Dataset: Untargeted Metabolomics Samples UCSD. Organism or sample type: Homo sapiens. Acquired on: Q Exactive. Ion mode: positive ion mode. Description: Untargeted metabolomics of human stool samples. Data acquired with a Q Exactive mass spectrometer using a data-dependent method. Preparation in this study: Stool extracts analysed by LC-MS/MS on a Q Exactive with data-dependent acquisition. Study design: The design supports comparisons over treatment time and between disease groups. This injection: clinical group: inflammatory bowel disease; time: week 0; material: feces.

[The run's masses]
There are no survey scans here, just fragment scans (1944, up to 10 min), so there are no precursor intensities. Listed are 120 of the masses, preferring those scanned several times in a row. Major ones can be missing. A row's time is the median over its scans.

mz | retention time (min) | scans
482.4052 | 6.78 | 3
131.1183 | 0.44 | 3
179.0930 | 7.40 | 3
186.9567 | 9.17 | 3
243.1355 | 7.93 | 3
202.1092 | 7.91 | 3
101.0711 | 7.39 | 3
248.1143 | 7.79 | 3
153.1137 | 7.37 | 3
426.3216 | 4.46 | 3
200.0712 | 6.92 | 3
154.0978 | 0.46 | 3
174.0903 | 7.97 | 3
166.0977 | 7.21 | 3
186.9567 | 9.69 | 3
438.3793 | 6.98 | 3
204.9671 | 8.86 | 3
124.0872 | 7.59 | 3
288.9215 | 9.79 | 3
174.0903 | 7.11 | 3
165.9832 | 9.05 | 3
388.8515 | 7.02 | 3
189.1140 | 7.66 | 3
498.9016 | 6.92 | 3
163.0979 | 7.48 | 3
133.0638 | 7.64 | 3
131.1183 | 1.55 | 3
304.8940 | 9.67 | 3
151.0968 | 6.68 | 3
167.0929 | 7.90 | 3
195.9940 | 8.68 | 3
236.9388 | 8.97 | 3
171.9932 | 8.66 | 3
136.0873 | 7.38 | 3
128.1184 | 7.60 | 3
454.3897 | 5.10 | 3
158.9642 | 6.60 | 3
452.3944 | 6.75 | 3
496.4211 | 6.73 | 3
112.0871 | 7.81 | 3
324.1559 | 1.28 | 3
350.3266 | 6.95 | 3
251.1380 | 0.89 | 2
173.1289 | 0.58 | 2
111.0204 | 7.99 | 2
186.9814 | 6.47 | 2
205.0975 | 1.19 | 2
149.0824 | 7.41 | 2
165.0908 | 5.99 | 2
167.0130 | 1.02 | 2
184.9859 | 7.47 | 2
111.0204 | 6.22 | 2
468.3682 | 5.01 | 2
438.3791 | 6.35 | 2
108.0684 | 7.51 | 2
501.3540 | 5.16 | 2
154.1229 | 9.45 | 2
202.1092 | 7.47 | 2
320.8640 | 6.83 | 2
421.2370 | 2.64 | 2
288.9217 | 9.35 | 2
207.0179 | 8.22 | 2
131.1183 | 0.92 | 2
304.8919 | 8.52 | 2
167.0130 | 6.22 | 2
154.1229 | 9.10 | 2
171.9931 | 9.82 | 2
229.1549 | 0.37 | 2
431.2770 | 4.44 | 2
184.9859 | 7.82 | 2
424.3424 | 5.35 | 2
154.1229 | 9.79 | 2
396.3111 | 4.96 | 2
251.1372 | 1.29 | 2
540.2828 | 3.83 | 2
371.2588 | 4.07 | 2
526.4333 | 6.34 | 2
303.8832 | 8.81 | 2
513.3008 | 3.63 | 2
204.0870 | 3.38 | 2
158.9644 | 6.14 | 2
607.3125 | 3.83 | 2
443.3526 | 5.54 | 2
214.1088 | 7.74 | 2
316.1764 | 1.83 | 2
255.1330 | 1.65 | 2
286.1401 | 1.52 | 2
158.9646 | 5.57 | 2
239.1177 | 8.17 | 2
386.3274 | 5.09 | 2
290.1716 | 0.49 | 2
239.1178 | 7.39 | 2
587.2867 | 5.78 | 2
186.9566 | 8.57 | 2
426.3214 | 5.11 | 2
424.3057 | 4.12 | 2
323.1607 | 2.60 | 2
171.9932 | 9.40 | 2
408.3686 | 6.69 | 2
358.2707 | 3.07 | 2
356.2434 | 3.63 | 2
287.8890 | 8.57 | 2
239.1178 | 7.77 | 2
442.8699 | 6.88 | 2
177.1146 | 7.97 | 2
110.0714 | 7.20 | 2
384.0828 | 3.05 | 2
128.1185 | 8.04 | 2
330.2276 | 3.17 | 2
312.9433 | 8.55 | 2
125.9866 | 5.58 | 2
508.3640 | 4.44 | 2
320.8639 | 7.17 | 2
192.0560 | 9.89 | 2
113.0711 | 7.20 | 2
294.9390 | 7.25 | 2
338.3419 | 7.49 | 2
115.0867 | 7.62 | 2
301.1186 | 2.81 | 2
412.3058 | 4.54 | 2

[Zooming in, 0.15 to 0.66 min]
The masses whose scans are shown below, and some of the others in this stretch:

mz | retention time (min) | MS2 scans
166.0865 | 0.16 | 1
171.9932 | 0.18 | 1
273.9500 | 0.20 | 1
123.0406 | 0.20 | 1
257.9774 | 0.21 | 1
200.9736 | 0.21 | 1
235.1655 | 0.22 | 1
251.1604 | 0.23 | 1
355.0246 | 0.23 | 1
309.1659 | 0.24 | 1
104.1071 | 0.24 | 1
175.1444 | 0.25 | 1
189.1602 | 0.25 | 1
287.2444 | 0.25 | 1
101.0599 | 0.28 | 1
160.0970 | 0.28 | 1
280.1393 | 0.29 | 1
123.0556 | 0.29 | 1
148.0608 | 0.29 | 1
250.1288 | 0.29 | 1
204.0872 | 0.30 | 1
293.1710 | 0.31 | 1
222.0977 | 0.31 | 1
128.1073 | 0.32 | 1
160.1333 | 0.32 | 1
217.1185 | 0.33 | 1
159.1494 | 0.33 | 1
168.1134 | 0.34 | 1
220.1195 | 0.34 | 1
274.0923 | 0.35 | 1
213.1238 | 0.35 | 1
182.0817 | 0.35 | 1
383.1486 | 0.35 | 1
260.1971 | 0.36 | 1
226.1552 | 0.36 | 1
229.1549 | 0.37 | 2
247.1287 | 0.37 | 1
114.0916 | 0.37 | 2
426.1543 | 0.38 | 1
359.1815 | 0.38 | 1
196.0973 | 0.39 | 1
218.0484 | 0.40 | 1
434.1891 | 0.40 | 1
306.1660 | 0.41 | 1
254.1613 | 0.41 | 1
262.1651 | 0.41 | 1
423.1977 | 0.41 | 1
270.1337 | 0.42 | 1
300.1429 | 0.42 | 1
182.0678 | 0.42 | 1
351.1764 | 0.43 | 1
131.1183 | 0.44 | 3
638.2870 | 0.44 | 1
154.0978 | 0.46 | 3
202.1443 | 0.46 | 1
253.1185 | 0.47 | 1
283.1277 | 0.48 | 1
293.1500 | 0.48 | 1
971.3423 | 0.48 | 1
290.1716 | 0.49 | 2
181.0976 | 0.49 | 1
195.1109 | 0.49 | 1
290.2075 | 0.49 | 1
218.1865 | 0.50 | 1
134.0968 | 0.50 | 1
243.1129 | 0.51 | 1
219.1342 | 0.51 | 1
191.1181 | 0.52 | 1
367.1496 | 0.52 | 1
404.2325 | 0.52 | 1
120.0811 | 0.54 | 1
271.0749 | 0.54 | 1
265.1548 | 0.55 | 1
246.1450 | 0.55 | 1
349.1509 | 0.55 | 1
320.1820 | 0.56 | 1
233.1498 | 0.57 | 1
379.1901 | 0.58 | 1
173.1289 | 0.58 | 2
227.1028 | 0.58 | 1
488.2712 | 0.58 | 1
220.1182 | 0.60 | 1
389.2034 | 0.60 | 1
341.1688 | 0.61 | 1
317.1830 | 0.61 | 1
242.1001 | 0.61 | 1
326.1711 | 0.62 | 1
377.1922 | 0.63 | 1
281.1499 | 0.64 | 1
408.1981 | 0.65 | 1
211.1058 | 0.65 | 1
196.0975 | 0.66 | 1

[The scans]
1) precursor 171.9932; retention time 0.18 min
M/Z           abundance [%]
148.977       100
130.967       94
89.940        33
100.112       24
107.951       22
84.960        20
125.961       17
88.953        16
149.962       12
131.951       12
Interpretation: Likely inorganic or metal-containing ion.

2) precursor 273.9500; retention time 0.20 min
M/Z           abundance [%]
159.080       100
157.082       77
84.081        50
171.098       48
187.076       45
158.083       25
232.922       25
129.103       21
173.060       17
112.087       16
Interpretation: Likely inorganic or metal-containing ion. This scan alone may not settle the call.

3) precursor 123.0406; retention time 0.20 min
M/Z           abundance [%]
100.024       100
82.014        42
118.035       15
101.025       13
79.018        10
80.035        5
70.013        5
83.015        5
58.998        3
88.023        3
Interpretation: Likely magnesium adduct ion: MgC4H7N2O+.

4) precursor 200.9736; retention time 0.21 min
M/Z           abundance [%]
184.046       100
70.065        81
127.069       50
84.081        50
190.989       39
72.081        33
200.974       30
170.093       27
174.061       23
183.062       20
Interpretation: Unknown.

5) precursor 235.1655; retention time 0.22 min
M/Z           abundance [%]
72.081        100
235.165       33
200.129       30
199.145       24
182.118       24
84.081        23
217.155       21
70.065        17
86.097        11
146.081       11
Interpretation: Ion C10H23N2O4+, likely [M+H]+ of C10H22N2O4; structure open. Class: Organooxygen compounds.
Possible structures for C10H22N2O4 [M+H]+ (probability): CC(O)C(O)C(O)C(=O)CNCCCCN (in silico) 6%; CC1OC(O)C(NCCCCN)C(O)C1O (in silico) 6%; CC1OC(NCCCCN)C(O)C(O)C1O (in silico) 3%; not listed 85%
Annotated peaks: 70.065 C4H8N+ loss of C6H15NO4; 72.081 C4H10N+ loss of C6H13NO4; 84.081 C5H10N+ loss of C5H13NO4; 86.097 C5H12N+ loss of C5H11NO4; 146.081 C6H12NO3+ loss of C4H11NO; 182.118 C10H16NO2+ loss of 2 H2O + NH3; 199.145 C10H19N2O2+ loss of 2 H2O; 200.129 C10H18NO3+ loss of H2O + NH3; 217.155 C10H21N2O3+ loss of H2O; 235.165 precursor

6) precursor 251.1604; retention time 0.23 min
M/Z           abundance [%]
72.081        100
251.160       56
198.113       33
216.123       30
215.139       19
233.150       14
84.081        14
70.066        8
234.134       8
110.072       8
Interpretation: Ion C10H23N2O5+, likely [M+H]+ of C10H22N2O5; structure open. Class: Organooxygen compounds.
Annotated peaks: 70.066 C4H8N+ loss of C6H15NO5; 72.081 C4H10N+ loss of C6H13NO5; 84.081 C5H10N+ loss of C5H13NO5; 198.113 C10H16NO3+ loss of 2 H2O + NH3; 215.139 C10H19N2O3+ loss of 2 H2O; 216.123 C10H18NO4+ loss of H2O + NH3; 233.150 C10H21N2O4+ loss of H2O; 234.134 C10H20NO5+ loss of NH3; 251.160 precursor

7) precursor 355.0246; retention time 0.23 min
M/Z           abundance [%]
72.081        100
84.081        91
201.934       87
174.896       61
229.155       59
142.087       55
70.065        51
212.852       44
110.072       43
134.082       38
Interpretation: By mass alone: 142.087 C7H12NO2+, 134.082 C5H12NO3+, 110.072 C5H8N3+, 84.081 C5H10N+, 72.081 C4H10N+, 70.065 C4H8N+.

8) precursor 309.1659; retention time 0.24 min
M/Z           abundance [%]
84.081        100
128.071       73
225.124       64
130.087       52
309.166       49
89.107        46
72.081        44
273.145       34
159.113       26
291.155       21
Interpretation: Level 3: C12H24N2O7 | [M+H]+ | fructosyl-lysine or isomer | NC(CCCCNCC(=O)C(O)C(O)C(O)CO)C(=O)O. (Carboxylic acids and derivatives).
Annotated peaks: 84.081 C5H10N+; 128.071 C6H10NO2+ loss of C6H15NO5; 130.087 C6H12NO2+ loss of C6H13NO5; 159.113 C7H15N2O2+ loss of C5H10O5; 225.124 C11H17N2O3+; 273.145 C12H21N2O5+ loss of 2 H2O; 291.155 C12H23N2O6+ loss of H2O; 309.166 precursor

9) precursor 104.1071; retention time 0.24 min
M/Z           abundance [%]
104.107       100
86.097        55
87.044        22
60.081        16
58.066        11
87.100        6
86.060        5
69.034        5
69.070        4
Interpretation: The ion is C5H14NO+.
Annotated peaks: 58.066 C3H8N+ loss of C2H6O; 60.081 C3H10N+ loss of C2H4O; 69.070 C5H9+ loss of H2O + NH3; 86.097 C5H12N+ loss of H2O; 104.107 precursor

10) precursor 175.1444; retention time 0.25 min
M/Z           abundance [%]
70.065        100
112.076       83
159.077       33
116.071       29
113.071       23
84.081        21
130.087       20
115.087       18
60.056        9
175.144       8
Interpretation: The ion is C8H19N2O2+.
Annotated peaks: 70.065 C4H8N+ loss of C4H11NO2; 84.081 C5H10N+ loss of C3H9NO2; 112.076 C6H10NO+; 113.071 C5H9N2O+; 115.087 C5H11N2O+ loss of C3H8O; 116.071 C5H10NO2+ loss of C3H9N; 130.087 C6H12NO2+ loss of C2H7N; 175.144 precursor

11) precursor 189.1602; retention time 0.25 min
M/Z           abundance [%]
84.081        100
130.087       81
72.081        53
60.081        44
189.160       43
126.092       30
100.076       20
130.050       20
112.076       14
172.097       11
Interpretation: The ion is C9H21N2O2+.
Annotated peaks: 60.081 C3H10N+ loss of C6H11NO2; 72.081 C4H10N+ loss of C5H11NO2; 84.081 C5H10N+ loss of C4H11NO2; 100.076 C5H10NO+ loss of C4H11NO; 112.076 C6H10NO+; 126.092 C7H12NO+; 130.087 C6H12NO2+ loss of C3H9N; 189.160 precursor

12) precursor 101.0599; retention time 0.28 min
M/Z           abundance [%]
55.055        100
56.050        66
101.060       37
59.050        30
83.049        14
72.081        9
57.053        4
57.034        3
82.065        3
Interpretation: The ion is C5H9O2+. Possibly formed in the source.
Annotated peaks: 55.055 C4H7+ loss of CH2O2; 59.050 C3H7O+ loss of C2H2O; 83.049 C5H7O+ loss of H2O; 101.060 precursor

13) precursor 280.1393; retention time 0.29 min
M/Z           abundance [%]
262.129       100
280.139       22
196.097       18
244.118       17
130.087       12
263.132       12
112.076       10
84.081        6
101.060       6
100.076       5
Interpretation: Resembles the [M+H]+ spectrum of a known compound (CC(CO)NC(C=O)C(O)C(O)C(O)CO, m/z 238.1285); the precursor differs by +C2H2O. So [M+H]+ of C11H21NO7. The formula is firmer than the structure.
Annotated peaks: 84.081 C5H10N+ loss of C6H12O7; 100.076 C5H10NO+ loss of C6H12O6; 112.076 C6H10NO+ loss of C5H12O6; 130.087 C6H12NO2+ loss of C5H10O5; 196.097 C10H14NO3+; 244.118 C11H18NO5+ loss of 2 H2O; 262.129 C11H20NO6+ loss of H2O; 280.139 precursor

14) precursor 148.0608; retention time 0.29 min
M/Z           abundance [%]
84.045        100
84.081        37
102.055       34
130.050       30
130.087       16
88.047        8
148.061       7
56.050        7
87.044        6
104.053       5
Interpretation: The ion is C5H10NO4+. Class: Carboxylic acids and derivatives.
Annotated peaks: 56.050 C3H6N+ loss of C2H4O4; 84.045 C4H6NO+ loss of CH2O2 + H2O; 87.044 C4H7O2+ loss of CH3NO2; 102.055 C4H8NO2+ loss of CH2O2; 130.050 C5H8NO3+ loss of H2O; 148.061 precursor

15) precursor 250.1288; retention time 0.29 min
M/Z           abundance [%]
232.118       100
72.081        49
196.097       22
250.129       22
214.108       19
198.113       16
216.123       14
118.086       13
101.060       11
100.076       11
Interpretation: Ion C10H20NO6+, likely [M+H]+ of C10H19NO6; structure open.
Possible structures for C10H19NO6 [M+H]+ (probability): CC(C)C(NCC1(O)OCC(O)C1O)C(=O)O (in silico) 12%; CC(C)C(NCC(=O)C(O)C(O)CO)C(=O)O 8%; not listed 80%
Annotated peaks: 72.081 C4H10N+ loss of C6H10O6; 100.076 C5H10NO+ loss of C5H10O5; 101.060 C5H9O2+ loss of C5H11NO4; 118.086 C5H12NO2+ loss of C5H8O4; 196.097 C10H14NO3+ loss of 3 H2O; 214.108 C10H16NO4+ loss of 2 H2O; 232.118 C10H18NO5+ loss of H2O; 250.129 precursor

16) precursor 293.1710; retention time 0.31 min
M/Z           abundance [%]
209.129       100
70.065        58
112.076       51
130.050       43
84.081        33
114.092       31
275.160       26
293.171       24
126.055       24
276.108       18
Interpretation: Ion C12H25N2O6+, likely [M+H]+ of C12H24N2O6; structure open. Class: Organooxygen compounds.
Possible structures for C12H24N2O6 [M+H]+ (probability): CC(=O)NCCCCNCC(=O)C(O)C(O)C(O)CO (in silico) 16%; not listed 84%
Annotated peaks: 70.065 C4H8N+; 84.081 C5H10N+; 112.076 C6H10NO+ loss of C6H15NO5; 114.092 C6H12NO+ loss of C6H13NO5; 126.055 C6H8NO2+; 130.050 C5H8NO3+ loss of C7H17NO3; 209.129 C11H17N2O2+; 275.160 C12H23N2O5+ loss of H2O; 293.171 precursor

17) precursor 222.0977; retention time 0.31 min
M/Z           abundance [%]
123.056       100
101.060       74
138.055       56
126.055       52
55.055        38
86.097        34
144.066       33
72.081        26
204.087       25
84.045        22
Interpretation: The ion is C8H16NO6+. Class: Organooxygen compounds.
Annotated peaks: 55.055 C4H7+ loss of C4H9NO6; 72.081 C4H10N+ loss of C4H6O6; 84.045 C4H6NO+ loss of C4H10O5; 86.097 C5H12N+ loss of C3H4O6; 101.060 C5H9O2+ loss of C3H7NO4; 126.055 C6H8NO2+; 138.055 C7H8NO2+; 144.066 C6H10NO3+ loss of C2H6O3; 204.087 C8H14NO5+ loss of H2O

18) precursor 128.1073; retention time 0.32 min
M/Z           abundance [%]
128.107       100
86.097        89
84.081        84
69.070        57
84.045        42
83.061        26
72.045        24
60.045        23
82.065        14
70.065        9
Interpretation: The ion is C7H14NO+.
Annotated peaks: 60.045 C2H6NO+ loss of C5H8; 69.070 C5H9+ loss of C2H5NO; 70.065 C4H8N+ loss of C3H6O; 72.045 C3H6NO+ loss of C4H8; 82.065 C5H8N+ loss of C2H6O; 84.045 C4H6NO+ loss of C3H8; 84.081 C5H10N+ loss of C2H4O; 86.097 C5H12N+ loss of C2H2O; 128.107 precursor

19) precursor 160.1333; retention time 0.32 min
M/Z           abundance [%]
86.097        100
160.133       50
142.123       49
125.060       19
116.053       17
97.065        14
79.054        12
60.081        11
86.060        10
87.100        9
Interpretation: The ion is C8H18NO2+.
Annotated peaks: 60.081 C3H10N+ loss of C5H8O2; 79.054 C6H7+; 86.060 C4H8NO+ loss of C4H10O; 86.097 C5H12N+ loss of C3H6O2; 97.065 C6H9O+; 142.123 C8H16NO+ loss of H2O; 160.133 precursor

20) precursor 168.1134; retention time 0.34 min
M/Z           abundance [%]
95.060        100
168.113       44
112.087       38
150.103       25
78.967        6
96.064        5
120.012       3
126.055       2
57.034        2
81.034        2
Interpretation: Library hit: CCC(=O)NCCc1c[nH]cn1; C8H13N3O; [M+H]+.
Annotated peaks: 57.034 C3H5O+ loss of C5H9N3; 95.060 C5H7N2+ from *CCc1c[nH]cn1; 112.087 C5H10N3+ from *NCCc1c[nH]cn1; 150.103 C8H12N3+ loss of H2O; 168.113 precursor

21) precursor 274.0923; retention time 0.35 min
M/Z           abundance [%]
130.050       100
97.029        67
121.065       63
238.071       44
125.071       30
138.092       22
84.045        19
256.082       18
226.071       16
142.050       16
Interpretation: The ion is C11H16NO7+.
Annotated peaks: 84.045 C4H6NO+ loss of C7H10O6; 97.029 C5H5O2+ loss of C6H11NO5; 121.065 C8H9O+ loss of C3H7NO6; 130.050 C5H8NO3+ loss of C6H8O4; 138.092 C8H12NO+ loss of C3H4O6; 142.050 C6H8NO3+ loss of C5H8O4; 226.071 C10H12NO5+ loss of CH4O2; 238.071 C11H12NO5+ loss of 2 H2O; 256.082 C11H14NO6+ loss of H2O

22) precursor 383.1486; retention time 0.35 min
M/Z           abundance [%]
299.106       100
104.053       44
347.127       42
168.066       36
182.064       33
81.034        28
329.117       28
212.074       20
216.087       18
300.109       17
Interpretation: Ion C14H27N2O8S+, likely [M+H]+ of C14H26N2O8S; structure open. Class: Carboxylic acids and derivatives.
Possible structures for C14H26N2O8S [M+H]+ (probability): CSCCC(NCC(=O)C(O)C(O)C(O)CO)C(=O)NC(C)C(=O)O (in silico) 9%; CSCCC(NC(=O)C(C)NCC(=O)C(O)C(O)C(O)CO)C(=O)O (in silico) 3%; not listed 88%
Annotated peaks: 81.034 C5H5O+; 104.053 C4H10NS+; 168.066 C8H10NO3+; 182.064 C9H12NOS+; 216.087 C9H14NO5+ loss of C5H13NO3S; 299.106 C13H19N2O4S+; 329.117 C14H21N2O5S+ loss of 3 H2O; 347.127 C14H23N2O6S+ loss of 2 H2O

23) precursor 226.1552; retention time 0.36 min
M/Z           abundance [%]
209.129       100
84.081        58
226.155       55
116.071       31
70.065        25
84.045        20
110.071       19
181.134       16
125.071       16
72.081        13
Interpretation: Ion C11H20N3O2+, likely [M+H]+ of C11H19N3O2; structure open.
Possible structures for C11H19N3O2 [M+H]+ (probability): NCCCCC1NC(=O)C2CCCN2C1=O 11%; 1-[(2R)-piperidine-2-carbonyl]pyrrolidine-2-carboxamide, NC(=O)C1CCCN1C(=O)C1CCCCN1 5%; not listed 84%
Annotated peaks: 70.065 C4H8N+ loss of C7H12N2O2; 72.081 C4H10N+ loss of C7H10N2O2; 84.045 C4H6NO+ loss of C7H14N2O; 84.081 C5H10N+ loss of C6H10N2O2; 110.071 C5H8N3+ loss of C6H12O2; 116.071 C5H10NO2+ loss of C6H10N2; 125.071 C6H9N2O+ loss of C5H11NO; 181.134 C10H17N2O+ loss of CH3NO; 209.129 C11H17N2O2+ loss of NH3; 226.155 precursor

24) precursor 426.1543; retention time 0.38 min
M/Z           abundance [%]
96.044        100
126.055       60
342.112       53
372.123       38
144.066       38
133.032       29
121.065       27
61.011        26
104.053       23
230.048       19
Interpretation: Ion C15H28N3O9S+, likely [M+H]+ of C15H27N3O9S; structure open.
Annotated peaks: 61.011 C2H5S+; 96.044 C5H6NO+; 104.053 C4H10NS+; 121.065 C8H9O+; 126.055 C6H8NO2+; 133.032 C5H9O2S+; 144.066 C6H10NO3+; 230.048 C9H12NO4S+ loss of C6H16N2O5; 342.112 C14H20N3O5S+; 372.123 C15H22N3O6S+ loss of 3 H2O

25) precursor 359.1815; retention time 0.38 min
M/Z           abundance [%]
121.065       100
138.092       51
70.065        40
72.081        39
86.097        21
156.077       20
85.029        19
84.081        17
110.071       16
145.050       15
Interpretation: By mass alone: 156.077 C6H10N3O2+, 138.092 C8H12NO+, 121.065 C8H9O+, 110.071 C5H8N3+, 86.097 C5H12N+, 85.029 C4H5O2+, 84.081 C5H10N+, 72.081 C4H10N+, 70.065 C4H8N+. Tentative formulas, best first: C16H27N2O7+ 0.37.

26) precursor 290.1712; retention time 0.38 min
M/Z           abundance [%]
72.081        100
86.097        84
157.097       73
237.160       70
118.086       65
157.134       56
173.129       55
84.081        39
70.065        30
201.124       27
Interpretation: Tentative composition C12H24N3O5+.
Possible structures for C12H23N3O5 [M+H]+ (probability): Thr-Ala-Val, CC(NC(=O)C(N)C(C)O)C(=O)NC(C(=O)O)C(C)C 8%; Vazabitide B, CC(C)C(N)C(=O)NC(C(=O)O)C1CC(O)C(O)CN1 4%; Val-Ala-Thr, CC(NC(=O)C(N)C(C)C)C(=O)NC(C(=O)O)C(C)O 4%; not listed 84%
Annotated peaks: 70.065 C4H8N+; 72.081 C4H10N+; 84.081 C5H10N+; 86.097 C5H12N+; 118.086 C5H12NO2+ loss of C7H12N2O3; 157.097 C7H13N2O2+ loss of C5H11NO3; 157.134 C8H17N2O+ loss of C4H7NO4; 173.129 C8H17N2O2+ loss of C4H7NO3; 201.124 C9H17N2O3+ loss of C3H7NO2

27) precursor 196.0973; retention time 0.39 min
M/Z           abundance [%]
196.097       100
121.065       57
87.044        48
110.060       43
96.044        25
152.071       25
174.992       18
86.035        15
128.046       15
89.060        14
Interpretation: Ion C10H14NO3+, likely [M+H]+ of C10H13NO3; structure open.
Possible structures for C10H13NO3 [M+H]+ (probability): 3-methoxy-5-(2-methyl-1,3-dioxolan-2-yl)pyridine, COc1cncc(C2(C)OCCO2)c1 14%; 4-(4-hydroxyanilino)butanoic acid, O=C(O)CCCNc1ccc(O)cc1 (in silico) 3%; not listed 83%
Annotated peaks: 87.044 C4H7O2+ loss of C6H7NO; 89.060 C4H9O2+ loss of C6H5NO; 96.044 C5H6NO+ loss of C5H8O2; 110.060 C6H8NO+ loss of C4H6O2; 121.065 C8H9O+ loss of C2H5NO2; 152.071 C8H10NO2+ loss of C2H4O; 196.097 precursor

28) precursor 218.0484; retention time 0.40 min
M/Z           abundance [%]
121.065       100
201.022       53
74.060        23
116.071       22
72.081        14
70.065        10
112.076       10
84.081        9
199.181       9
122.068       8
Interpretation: The ion is C8H12NO4S+. Class: Organic sulfuric acids and derivatives.
Annotated peaks: 70.065 C4H8N+ loss of C4H4O4S; 72.081 C4H10N+ loss of C4H2O4S; 74.060 C3H8NO+ loss of C5H4O3S; 84.081 C5H10N+ loss of C3H2O4S; 112.076 C6H10NO+ loss of C2H2O3S; 116.071 C5H10NO2+ loss of C3H2O2S; 121.065 C8H9O+ loss of H3NO3S; 201.022 C8H9O4S+ loss of NH3

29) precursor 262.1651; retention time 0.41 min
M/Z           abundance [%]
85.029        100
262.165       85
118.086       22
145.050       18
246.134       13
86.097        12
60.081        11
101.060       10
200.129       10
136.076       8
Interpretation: Lipid: CAR 5:0;O (C12H23NO5, [M+H]+).
Annotated peaks: 60.081 C3H10N+; 85.029 C4H5O2+ loss of C8H19NO3; 86.097 C5H12N+ loss of C7H12O5; 101.060 C5H9O2+ loss of C7H15NO3; 118.086 C5H12NO2+ loss of C7H12O3; 136.076 C8H10NO+; 145.050 C6H9O4+ loss of C6H15NO; 200.129 C10H18NO3+ loss of C2H6O2; 246.134 C11H20NO5+ loss of CH4; 262.165 precursor

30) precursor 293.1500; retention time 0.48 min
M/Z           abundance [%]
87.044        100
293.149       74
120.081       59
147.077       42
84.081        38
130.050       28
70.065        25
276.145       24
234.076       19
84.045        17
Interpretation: Tentative composition C15H21N2O4+.
Annotated peaks: 70.065 C4H8N+; 84.045 C4H6NO+; 84.081 C5H10N+; 87.044 C4H7O2+; 120.081 C8H10N+ loss of C7H11NO4; 130.050 C5H8NO3+ loss of C10H13NO; 147.077 C5H11N2O3+ loss of C10H10O; 234.076 C12H12NO4+ loss of C3H9N; 293.149 precursor

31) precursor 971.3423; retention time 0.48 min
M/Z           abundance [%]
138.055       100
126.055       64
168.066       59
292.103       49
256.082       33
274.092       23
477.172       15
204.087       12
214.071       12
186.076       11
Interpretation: By mass alone: 168.066 C8H10NO3+, 138.055 C7H8NO2+, 126.055 C6H8NO2+.

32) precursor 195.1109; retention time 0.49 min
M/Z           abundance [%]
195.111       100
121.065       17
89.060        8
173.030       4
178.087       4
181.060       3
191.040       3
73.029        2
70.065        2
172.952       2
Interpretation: Ion C8H16N2NaO2+, likely [M+Na]+ of C8H16N2O2; structure open. Class: Carboxylic acids and derivatives. This ion alone may not settle the call.
Annotated peaks: 70.065 C4H8N+ loss of C4H8NNaO2; 73.029 C3H5O2+ loss of C5H11N2Na; 121.065 C8H9O+; 195.111 precursor

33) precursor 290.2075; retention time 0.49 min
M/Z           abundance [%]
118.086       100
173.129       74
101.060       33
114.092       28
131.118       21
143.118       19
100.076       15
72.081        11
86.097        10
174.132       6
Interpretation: By mass alone: 173.129 C8H17N2O2+, 143.118 C7H15N2O+, 131.118 C6H15N2O+, 118.086 C5H12NO2+, 114.092 C6H12NO+, 101.060 C5H9O2+, 100.076 C5H10NO+, 86.097 C5H12N+, 72.081 C4H10N+. Tentative formulas, best first: C13H28N3O4+ 0.38.

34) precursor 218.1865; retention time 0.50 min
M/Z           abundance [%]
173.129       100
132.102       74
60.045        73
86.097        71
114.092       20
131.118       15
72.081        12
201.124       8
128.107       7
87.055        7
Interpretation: Tentative composition C10H24N3O2+.
Annotated peaks: 60.045 C2H6NO+ loss of C8H18N2O; 72.081 C4H10N+ loss of C6H14N2O2; 86.097 C5H12N+ loss of C5H12N2O2; 87.055 C3H7N2O+ loss of C7H17NO; 114.092 C6H12NO+ loss of C4H12N2O; 128.107 C7H14NO+ loss of C3H10N2O; 131.118 C6H15N2O+ loss of C4H9NO; 132.102 C6H14NO2+ loss of C4H10N2; 173.129 C8H17N2O2+ loss of C2H7N

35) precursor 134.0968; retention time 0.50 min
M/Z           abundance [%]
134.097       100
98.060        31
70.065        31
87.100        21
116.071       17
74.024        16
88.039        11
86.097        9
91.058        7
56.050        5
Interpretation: Tentative composition C9H12N+. Possibly formed in the source.

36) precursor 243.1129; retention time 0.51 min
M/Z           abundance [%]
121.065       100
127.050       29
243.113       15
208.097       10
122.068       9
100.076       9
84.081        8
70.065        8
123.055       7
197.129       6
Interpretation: Ion C14H15N2O2+, likely [M+H]+ of C14H14N2O2; structure open.
Possible structures for C14H14N2O2 [M+H]+ (probability): N-Nicotinoyl tyramine, O=C(NCCc1ccc(O)cc1)c1cccnc1 14%; N-[2-(4-hydroxyphenyl)ethyl]pyridine-2-carboxamide, O=C(NCCc1ccc(O)cc1)c1ccccn1 6%; N-[2-(4-hydroxyphenyl)ethyl]pyridine-4-carboxamide, O=C(NCCc1ccc(O)cc1)c1ccncc1 (in silico) 3%; not listed 77%
Annotated peaks: 70.065 C4H8N+ loss of C10H7NO2; 84.081 C5H10N+ loss of C9H5NO2; 100.076 C5H10NO+ loss of C9H5NO; 121.065 C8H9O+ loss of C6H6N2O; 123.055 C6H7N2O+ loss of C8H8O; 127.050 C5H7N2O2+ loss of C9H8; 243.113 precursor

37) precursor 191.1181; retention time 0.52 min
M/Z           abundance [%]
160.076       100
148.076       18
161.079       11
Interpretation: [M+H]+ of C11H14N2O, probably N-Methylserotonin, CNCCc1c[nH]c2ccc(O)cc12. Class: Indoles and derivatives.
Possible structures for C11H14N2O [M+H]+ (probability): N-Methylserotonin, CNCCc1c[nH]c2ccc(O)cc12 78%; not listed 22%
Annotated peaks: 148.076 C9H10NO+ loss of C2H5N; 160.076 C10H10NO+ loss of CH5N

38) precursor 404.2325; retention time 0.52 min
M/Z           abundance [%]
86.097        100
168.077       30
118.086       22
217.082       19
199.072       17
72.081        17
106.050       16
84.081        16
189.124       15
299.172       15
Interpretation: By mass alone: 168.077 C7H10N3O2+, 118.086 C5H12NO2+, 106.050 C3H8NO3+, 86.097 C5H12N+, 84.081 C5H10N+, 72.081 C4H10N+.

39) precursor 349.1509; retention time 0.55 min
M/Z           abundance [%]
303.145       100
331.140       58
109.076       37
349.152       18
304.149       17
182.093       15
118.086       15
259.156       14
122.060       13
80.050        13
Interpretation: Tentative composition C16H21N4O5+.
Annotated peaks: 80.050 C5H6N+; 109.076 C6H9N2+; 118.086 C5H12NO2+; 122.060 C7H8NO+; 182.093 C8H12N3O2+ loss of C8H9NO3; 259.156 C14H19N4O+ loss of C2H2O4; 303.145 C15H19N4O3+ loss of CH2O2; 331.140 C16H19N4O4+ loss of H2O; 349.152 precursor

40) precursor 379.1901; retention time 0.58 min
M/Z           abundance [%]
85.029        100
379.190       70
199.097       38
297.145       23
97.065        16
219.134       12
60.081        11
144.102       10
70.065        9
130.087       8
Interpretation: Tentative formulas, best first: C16H31N2O6S+ 0.58. The first would be C16H30N2O6S as [M+H]+. Assuming C16H31N2O6S+: fragments: 297.145 C14H21N2O5+, 219.134 C9H19N2O4+, 199.097 C10H15O4+, 144.102 C7H14NO2+, 130.087 C6H12NO2+, 97.065 C6H9O+, 85.029 C4H5O2+, 70.065 C4H8N+, 60.081 C3H10N+.

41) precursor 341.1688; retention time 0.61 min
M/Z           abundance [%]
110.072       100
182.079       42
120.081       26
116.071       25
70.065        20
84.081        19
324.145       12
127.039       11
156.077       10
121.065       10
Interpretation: By mass alone: 156.077 C6H10N3O2+, 127.039 C6H7O3+, 121.065 C8H9O+, 120.081 C8H10N+, 116.071 C5H10NO2+, 110.072 C5H8N3+, 84.081 C5H10N+, 70.065 C4H8N+.

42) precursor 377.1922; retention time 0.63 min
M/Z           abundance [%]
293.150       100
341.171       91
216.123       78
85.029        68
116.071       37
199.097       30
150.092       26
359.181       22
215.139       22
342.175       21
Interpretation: Ion C16H29N2O8+, likely [M+H]+ of C16H28N2O8; structure open. Class: Carboxylic acids and derivatives.
Possible structures for C16H28N2O8 [M+H]+ (probability): CC(C)C(NCC(=O)C(O)C(O)C(O)CO)C(=O)N1CCCC1C(=O)O (in silico) 9%; CC(C)C(NCC1(O)OC(CO)C(O)C1O)C(=O)N1CCCC1C(=O)O (in silico) 5%; not listed 86%
Annotated peaks: 85.029 C4H5O2+; 116.071 C5H10NO2+; 150.092 C9H12NO+; 199.097 C10H15O4+ loss of C6H14N2O4; 215.139 C10H19N2O3+ loss of C6H10O5; 216.123 C10H18NO4+ loss of C6H11NO4; 293.150 C15H21N2O4+; 341.171 C16H25N2O6+ loss of 2 H2O; 359.181 C16H27N2O7+ loss of H2O

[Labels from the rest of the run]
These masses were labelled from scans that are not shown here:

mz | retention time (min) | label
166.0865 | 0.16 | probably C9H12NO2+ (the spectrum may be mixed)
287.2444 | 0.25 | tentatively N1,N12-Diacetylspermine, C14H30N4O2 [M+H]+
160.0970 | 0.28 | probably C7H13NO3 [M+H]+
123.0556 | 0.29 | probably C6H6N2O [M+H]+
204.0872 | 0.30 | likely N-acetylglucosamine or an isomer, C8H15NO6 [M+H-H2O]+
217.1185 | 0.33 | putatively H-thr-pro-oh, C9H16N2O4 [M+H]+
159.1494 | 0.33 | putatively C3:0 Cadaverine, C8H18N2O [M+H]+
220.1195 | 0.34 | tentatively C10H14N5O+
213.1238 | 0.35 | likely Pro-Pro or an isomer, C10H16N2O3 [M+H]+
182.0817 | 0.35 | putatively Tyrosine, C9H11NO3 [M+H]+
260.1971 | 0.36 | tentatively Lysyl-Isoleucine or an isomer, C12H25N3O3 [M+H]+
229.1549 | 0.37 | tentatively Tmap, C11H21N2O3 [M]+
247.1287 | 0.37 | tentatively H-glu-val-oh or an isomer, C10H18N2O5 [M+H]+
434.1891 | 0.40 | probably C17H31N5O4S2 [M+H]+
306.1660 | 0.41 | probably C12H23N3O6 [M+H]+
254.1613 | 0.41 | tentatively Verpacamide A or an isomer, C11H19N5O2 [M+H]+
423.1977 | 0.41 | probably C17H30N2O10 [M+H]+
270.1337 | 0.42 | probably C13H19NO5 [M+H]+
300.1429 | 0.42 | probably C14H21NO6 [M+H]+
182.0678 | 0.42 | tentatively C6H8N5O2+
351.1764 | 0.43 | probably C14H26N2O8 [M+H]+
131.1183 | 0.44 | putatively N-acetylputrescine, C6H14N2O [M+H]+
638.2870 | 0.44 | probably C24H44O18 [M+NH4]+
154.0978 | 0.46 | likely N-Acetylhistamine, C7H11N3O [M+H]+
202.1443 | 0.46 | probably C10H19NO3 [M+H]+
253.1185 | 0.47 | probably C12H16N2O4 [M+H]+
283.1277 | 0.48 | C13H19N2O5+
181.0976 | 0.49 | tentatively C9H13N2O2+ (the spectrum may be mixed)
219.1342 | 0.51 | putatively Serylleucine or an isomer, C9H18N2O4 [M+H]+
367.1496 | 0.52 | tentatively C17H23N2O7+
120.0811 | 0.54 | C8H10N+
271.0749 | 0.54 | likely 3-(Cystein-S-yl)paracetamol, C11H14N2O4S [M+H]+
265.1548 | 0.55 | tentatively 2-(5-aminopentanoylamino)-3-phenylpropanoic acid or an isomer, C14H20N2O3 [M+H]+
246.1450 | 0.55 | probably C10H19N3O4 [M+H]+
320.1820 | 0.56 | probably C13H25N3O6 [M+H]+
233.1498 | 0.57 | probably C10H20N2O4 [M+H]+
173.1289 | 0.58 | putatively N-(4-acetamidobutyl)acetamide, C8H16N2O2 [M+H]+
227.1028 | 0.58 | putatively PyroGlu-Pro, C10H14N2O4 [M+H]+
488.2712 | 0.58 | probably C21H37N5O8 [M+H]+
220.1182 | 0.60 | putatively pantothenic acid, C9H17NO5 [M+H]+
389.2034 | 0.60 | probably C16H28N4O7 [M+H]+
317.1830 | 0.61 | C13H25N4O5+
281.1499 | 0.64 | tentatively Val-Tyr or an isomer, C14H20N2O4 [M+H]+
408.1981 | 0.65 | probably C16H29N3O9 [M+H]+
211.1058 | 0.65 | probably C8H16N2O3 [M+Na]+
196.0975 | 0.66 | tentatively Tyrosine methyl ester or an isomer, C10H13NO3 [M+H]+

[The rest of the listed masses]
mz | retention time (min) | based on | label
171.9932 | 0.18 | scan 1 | probably an inorganic or metal-containing ion
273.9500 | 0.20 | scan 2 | probably an inorganic or metal-containing ion
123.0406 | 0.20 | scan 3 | probably a magnesium adduct ion
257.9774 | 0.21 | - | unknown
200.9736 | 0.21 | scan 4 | unknown
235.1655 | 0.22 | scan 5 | probably C10H22N2O4 [M+H]+
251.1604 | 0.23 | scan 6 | probably C10H22N2O5 [M+H]+
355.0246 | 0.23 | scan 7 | unknown
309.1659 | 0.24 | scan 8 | tentatively fructosyl-lysine or an isomer, C12H24N2O7 [M+H]+
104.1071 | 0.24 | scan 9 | C5H14NO+
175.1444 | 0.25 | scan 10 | C8H19N2O2+
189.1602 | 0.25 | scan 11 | C9H21N2O2+
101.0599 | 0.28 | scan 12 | C5H9O2+
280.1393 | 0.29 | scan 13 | probably C11H21NO7 [M+H]+
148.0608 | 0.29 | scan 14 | C5H10NO4+
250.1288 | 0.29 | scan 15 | probably C10H19NO6 [M+H]+
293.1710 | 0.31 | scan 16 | probably C12H24N2O6 [M+H]+
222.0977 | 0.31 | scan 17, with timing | probably [M+H]+ of the molecule that gives 204.0872 (likely N-acetylglucosamine or an isomer)
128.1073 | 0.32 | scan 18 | C7H14NO+
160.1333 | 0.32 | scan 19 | C8H18NO2+
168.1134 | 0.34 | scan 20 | putatively CCC(=O)NCCc1c[nH]cn1, C8H13N3O [M+H]+
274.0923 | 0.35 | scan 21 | C11H16NO7+
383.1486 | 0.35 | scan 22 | probably C14H26N2O8S [M+H]+
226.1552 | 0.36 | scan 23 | probably C11H19N3O2 [M+H]+
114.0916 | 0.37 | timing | probably [M+H-NH3]+ of the molecule that gives 131.1183 (putatively N-acetylputrescine)
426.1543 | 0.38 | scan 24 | probably C15H27N3O9S [M+H]+
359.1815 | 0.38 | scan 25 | unknown
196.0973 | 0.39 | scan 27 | probably C10H13NO3 [M+H]+
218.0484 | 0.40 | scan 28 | C8H12NO4S+
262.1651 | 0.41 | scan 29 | CAR 5:0;O, C12H23NO5 [M+H]+
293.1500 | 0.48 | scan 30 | tentatively C15H21N2O4+
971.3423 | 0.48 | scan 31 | unknown
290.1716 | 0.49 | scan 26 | tentatively C12H24N3O5+
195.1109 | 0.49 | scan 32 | probably C8H16N2O2 [M+Na]+
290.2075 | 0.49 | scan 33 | unknown
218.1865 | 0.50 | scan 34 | tentatively C10H24N3O2+
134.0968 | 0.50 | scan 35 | tentatively C9H12N+
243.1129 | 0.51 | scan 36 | probably C14H14N2O2 [M+H]+
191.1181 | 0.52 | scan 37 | likely N-Methylserotonin, C11H14N2O [M+H]+
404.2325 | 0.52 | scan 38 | unknown
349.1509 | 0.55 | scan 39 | tentatively C16H21N4O5+
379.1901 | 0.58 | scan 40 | unknown
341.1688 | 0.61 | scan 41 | unknown
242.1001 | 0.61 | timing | probably [M+Na]+ of the molecule that gives 220.1182 (putatively pantothenic acid)
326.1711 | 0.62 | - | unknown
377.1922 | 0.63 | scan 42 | probably C16H28N2O8 [M+H]+

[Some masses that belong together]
- At 0.30 min, 2 masses probably come from one molecule, likely N-acetylglucosamine or an isomer (C8H15NO6): 204.0872 [M+H-H2O]+ and 222.0977 [M+H]+.
- At 0.44 min, 2 masses probably come from one molecule, putatively N-acetylputrescine (C6H14N2O): 131.1183 [M+H]+ and 114.0916 [M+H-NH3]+.
- At 0.60 min, 2 masses probably come from one molecule, putatively pantothenic acid (C9H17NO5): 220.1182 [M+H]+ and 242.1001 [M+Na]+.